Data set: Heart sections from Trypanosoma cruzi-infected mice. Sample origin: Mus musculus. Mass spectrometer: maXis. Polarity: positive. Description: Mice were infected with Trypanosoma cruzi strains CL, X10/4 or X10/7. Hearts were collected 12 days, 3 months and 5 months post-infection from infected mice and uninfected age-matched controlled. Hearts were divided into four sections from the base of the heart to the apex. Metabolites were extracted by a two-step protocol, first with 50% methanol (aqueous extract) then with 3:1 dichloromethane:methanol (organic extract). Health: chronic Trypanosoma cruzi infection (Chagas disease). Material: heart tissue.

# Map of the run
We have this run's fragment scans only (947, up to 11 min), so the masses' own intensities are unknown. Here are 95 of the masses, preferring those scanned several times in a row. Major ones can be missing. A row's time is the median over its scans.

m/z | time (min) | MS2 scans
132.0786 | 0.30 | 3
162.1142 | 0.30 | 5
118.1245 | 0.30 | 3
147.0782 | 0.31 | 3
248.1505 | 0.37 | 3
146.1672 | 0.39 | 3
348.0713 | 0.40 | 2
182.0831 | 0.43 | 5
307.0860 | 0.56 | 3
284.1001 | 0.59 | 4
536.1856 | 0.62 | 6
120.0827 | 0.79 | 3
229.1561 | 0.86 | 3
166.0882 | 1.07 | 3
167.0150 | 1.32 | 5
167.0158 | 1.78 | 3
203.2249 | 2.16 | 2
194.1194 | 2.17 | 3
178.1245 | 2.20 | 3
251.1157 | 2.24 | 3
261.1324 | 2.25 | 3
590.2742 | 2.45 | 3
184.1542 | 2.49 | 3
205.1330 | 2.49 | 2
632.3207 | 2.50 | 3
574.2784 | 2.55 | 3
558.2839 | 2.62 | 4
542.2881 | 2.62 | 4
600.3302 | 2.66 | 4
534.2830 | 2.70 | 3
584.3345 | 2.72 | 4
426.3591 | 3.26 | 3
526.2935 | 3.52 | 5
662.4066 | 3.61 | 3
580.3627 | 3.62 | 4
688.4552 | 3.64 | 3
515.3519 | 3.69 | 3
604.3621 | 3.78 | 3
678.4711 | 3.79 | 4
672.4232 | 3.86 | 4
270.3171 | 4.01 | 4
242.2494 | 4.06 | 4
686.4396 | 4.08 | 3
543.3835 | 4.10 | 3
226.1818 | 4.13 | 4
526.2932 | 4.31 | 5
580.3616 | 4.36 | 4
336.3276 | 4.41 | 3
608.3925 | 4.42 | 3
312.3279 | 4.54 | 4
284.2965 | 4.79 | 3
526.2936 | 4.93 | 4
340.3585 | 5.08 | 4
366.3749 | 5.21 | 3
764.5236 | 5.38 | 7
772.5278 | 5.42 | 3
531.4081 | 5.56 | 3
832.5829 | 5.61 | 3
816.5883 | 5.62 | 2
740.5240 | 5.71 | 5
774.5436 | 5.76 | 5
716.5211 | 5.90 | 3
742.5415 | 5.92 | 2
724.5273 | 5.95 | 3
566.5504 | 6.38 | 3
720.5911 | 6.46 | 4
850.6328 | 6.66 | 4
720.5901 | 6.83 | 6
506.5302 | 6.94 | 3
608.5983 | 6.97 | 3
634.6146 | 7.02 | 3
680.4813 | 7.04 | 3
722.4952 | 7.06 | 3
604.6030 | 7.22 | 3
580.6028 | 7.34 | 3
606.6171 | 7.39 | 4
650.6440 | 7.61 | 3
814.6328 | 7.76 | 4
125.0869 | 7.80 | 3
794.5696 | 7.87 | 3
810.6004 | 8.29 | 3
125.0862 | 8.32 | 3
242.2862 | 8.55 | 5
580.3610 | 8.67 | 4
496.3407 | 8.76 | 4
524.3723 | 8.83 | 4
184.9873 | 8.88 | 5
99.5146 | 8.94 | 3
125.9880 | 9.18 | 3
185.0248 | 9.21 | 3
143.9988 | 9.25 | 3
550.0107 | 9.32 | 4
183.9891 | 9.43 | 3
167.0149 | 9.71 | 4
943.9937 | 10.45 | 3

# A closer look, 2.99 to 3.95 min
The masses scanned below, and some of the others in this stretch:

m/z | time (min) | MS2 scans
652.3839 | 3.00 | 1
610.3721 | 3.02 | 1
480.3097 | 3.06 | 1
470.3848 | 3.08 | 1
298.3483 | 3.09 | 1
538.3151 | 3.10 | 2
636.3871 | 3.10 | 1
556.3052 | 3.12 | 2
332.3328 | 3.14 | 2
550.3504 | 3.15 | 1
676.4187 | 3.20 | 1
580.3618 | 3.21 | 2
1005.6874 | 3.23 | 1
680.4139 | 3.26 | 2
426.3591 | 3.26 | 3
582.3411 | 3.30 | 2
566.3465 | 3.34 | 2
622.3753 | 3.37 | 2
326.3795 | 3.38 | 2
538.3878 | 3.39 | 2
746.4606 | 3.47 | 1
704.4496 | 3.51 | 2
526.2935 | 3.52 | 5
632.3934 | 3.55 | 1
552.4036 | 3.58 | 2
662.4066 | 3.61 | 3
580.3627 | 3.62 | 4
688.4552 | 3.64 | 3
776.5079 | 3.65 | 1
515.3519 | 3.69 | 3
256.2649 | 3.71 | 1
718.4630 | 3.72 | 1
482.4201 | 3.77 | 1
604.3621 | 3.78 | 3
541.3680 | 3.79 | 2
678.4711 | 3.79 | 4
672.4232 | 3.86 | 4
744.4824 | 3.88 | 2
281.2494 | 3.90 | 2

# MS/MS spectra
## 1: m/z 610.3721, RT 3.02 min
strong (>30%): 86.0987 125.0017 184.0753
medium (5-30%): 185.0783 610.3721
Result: C29H56NO10P, seen as [M+H]+: PC 21:1;O2. Sum composition; the individual chains are not resolved.

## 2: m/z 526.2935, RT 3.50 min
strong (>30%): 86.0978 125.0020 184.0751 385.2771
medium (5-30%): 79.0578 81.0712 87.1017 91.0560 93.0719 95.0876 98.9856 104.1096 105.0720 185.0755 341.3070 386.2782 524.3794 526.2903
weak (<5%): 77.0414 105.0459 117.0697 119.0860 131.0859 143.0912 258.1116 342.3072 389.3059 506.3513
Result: Ion formula probably C27H45NO7P+. The call may need more than this one scan.

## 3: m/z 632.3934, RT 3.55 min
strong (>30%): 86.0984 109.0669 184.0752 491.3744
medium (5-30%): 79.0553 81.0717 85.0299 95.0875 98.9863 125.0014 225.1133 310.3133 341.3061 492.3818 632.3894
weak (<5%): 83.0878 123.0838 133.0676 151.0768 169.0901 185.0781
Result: The ion is C32H59NO9P+. (p = 0.90). Class: Glycerophospholipids. A better scan would help confirm this.
Assigned peaks:
- 632.3894 C32H59NO9P+ (precursor)
- 492.3818 C26H55NO5P+
- 491.3744 C30H51O5+
- 341.3061 C21H41O3+
- 225.1133 C12H17O4+
- 79.0553 C6H7+

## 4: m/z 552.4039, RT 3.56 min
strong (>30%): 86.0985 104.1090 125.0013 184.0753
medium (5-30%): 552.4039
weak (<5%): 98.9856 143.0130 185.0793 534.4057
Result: The ion is C28H59NO7P+. A better scan would help confirm this.

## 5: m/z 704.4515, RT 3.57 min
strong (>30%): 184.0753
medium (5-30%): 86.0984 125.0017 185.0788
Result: Ion formula probably C34H68NNaO10P+. This ion alone may not settle the call. (p = 0.55)

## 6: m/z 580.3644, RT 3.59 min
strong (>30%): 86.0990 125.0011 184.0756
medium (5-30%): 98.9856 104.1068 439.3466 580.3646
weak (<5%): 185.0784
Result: Ion formula probably C28H55NO9P+. (p = 0.81). Class: Glycerophospholipids. A better scan would help confirm this.
Assigned peaks:
- 580.3646 C28H55NO9P+ (precursor)
- 104.1068 C5H14NO+

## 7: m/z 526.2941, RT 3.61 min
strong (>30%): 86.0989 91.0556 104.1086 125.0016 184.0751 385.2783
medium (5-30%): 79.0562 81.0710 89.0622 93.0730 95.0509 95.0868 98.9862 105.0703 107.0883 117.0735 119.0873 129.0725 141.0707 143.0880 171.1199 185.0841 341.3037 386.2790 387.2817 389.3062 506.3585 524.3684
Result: Ion formula probably C25H46NNaO7P+. This ion alone may not settle the call.

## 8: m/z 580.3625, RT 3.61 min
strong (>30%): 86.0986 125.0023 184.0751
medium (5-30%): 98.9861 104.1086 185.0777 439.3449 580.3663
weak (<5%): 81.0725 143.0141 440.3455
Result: Ion formula probably C28H55NO9P+. A better scan would help confirm this. (p = 0.81).
Assigned peaks:
- 580.3663 C28H55NO9P+ (precursor)
- 439.3449 C26H47O5+

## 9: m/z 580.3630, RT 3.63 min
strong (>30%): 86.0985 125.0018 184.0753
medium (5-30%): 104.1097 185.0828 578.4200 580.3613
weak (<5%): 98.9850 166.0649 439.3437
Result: Likely formula C28H54NO9P ([M+H]+, ion C28H55NO9P+). (p = 0.78).
Assigned peaks:
- 580.3613 C28H55NO9P+ (precursor)
- 439.3437 C26H47O5+
- 98.9850 H4O4P+

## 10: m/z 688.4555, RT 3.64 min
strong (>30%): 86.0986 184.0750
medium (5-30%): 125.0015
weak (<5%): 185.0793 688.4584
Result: Ion formula probably C36H67NO9P+. The call may need more than this one scan. (p = 0.54)

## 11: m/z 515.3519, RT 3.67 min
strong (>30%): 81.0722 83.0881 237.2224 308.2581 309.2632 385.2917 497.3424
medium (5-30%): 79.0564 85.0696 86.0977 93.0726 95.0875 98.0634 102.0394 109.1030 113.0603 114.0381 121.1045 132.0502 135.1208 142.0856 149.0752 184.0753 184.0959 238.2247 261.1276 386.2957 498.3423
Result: Ion formula probably C27H51N2O5S+. (p = 0.56).
Assigned peaks:
- 497.3424 C27H49N2O4S+
- 385.2917 C26H41S+
- 308.2581 C19H34NO2+
- 237.2224 C16H29O+
- 149.0752 C5H13N2OS+
- 142.0856 C7H12NO2+
- 114.0381 C5H8NS+
- 113.0603 C6H9O2+

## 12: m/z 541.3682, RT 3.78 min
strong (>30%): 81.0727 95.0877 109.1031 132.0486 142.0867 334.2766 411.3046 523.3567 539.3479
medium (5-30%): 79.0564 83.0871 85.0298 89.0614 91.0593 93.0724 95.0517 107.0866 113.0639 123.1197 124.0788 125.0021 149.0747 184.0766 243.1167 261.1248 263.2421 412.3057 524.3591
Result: The ion is C29H53N2O5S+. A better scan would help confirm this.

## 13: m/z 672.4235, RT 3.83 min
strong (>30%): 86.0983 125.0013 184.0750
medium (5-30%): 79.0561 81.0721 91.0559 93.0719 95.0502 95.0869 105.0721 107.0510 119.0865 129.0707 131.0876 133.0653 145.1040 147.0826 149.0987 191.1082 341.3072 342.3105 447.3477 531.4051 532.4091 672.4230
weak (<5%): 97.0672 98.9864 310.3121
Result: Ion formula probably C35H63NO9P+. (p = 0.76). Class: Glycerophospholipids.
Assigned peaks:
- 672.4230 C35H63NO9P+ (precursor)
- 531.4051 C33H55O5+
- 447.3477 C28H47O4+
- 341.3072 C21H41O3+
- 310.3121 C20H40NO+
- 133.0653 C9H9O+
- 129.0707 C10H9+
- 119.0865 C9H11+
- 95.0502 C6H7O+

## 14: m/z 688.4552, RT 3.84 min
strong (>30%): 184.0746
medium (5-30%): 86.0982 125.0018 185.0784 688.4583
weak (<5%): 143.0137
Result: Ion formula probably C36H67NO9P+. The call may need more than this one scan.

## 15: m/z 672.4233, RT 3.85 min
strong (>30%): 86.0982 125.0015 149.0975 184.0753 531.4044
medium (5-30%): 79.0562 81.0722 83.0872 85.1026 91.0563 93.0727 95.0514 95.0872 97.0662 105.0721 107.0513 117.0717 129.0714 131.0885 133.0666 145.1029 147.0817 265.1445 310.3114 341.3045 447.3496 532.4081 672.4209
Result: Ion formula probably C35H63NO9P+. (p = 0.76).
Assigned peaks:
- 672.4209 C35H63NO9P+ (precursor)
- 531.4044 C33H55O5+
- 447.3496 C28H47O4+
- 341.3045 C21H41O3+
- 310.3114 C20H40NO+
- 265.1445 C15H21O4+

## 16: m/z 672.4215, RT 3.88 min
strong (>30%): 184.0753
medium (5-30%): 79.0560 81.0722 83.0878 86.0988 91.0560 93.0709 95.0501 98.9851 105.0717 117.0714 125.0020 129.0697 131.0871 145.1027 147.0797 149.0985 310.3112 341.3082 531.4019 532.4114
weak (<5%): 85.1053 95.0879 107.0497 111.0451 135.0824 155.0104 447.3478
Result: Ion formula probably C35H63NO9P+. (p = 0.76).
Assigned peaks:
- 532.4114 C29H59NO5P+
- 447.3478 C28H47O4+
- 341.3082 C24H39N+•
- 310.3112 C20H40NO+
- 155.0104 C3H8O5P+
- 147.0797 C10H11O+
- 129.0697 C10H9+
- 111.0451 C6H7O2+
- 107.0497 C7H7O+
- 98.9851 H4O4P+
- 95.0501 C6H7O+
- 93.0709 C7H9+

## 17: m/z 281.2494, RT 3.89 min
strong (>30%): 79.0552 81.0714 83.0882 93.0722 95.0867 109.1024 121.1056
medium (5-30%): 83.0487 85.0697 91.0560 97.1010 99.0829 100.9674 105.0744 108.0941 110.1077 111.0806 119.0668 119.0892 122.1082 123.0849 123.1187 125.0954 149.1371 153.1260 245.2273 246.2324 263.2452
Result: Ion formula probably C18H33O2+. Much of the strong signal is not assigned to this ion.

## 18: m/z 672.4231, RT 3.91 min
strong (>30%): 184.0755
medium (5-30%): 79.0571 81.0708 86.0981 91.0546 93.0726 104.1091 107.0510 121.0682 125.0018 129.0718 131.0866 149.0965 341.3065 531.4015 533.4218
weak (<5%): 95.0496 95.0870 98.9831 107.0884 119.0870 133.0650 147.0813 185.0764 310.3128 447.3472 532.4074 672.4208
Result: Ion formula probably C35H63NO9P+. (p = 0.76). Class: Glycerophospholipids.
Assigned peaks:
- 672.4208 C35H63NO9P+ (precursor)
- 533.4218 C33H57O5+
- 341.3065 C21H41O3+
- 149.0965 C10H13O+
- 147.0813 C10H11O+
- 131.0866 C10H11+
- 91.0546 C7H7+
- 81.0708 C6H9+

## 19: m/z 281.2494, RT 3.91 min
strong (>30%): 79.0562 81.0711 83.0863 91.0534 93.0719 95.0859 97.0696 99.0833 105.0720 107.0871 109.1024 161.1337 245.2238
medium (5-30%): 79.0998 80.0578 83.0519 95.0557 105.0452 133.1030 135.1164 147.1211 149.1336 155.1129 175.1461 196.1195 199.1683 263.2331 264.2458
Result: Ion formula probably C18H33O2+. Much of the strong signal is not assigned to this ion.

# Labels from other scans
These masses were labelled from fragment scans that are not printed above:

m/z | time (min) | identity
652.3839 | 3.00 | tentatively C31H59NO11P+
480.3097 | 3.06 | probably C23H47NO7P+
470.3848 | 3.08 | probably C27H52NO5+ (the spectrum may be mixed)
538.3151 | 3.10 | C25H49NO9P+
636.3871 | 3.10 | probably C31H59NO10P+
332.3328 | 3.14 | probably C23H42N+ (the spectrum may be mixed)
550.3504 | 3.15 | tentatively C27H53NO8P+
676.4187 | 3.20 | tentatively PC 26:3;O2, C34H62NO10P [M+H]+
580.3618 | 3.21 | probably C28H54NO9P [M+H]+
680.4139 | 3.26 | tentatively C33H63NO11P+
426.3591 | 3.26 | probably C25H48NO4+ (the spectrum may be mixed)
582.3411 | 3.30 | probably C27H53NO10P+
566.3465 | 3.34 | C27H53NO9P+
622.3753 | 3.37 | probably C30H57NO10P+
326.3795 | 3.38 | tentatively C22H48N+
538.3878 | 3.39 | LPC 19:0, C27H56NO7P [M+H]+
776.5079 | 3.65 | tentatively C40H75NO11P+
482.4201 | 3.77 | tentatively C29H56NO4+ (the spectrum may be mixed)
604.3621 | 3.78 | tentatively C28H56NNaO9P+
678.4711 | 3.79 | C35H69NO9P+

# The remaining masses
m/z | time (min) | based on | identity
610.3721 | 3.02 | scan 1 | putatively PC 21:1;O2, C29H56NO10P [M+H]+
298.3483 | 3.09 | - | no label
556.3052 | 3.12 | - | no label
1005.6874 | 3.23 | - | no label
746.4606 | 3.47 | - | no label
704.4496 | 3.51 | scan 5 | tentatively C34H68NNaO10P+
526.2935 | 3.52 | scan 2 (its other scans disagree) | tentatively C27H45NO7P+
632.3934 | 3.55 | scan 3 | probably C32H59NO9P+
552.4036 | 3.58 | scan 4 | probably C28H59NO7P+
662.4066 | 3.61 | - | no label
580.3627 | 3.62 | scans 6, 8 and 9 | probably C28H54NO9P [M+H]+
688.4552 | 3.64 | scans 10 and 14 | tentatively C36H67NO9P+
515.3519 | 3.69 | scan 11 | tentatively C27H51N2O5S+
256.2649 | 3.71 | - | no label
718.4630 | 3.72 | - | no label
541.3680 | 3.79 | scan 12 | probably C29H53N2O5S+
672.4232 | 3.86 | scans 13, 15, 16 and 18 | tentatively C35H63NO9P+
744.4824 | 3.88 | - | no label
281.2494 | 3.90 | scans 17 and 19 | tentatively C18H33O2+ (the spectrum may be mixed)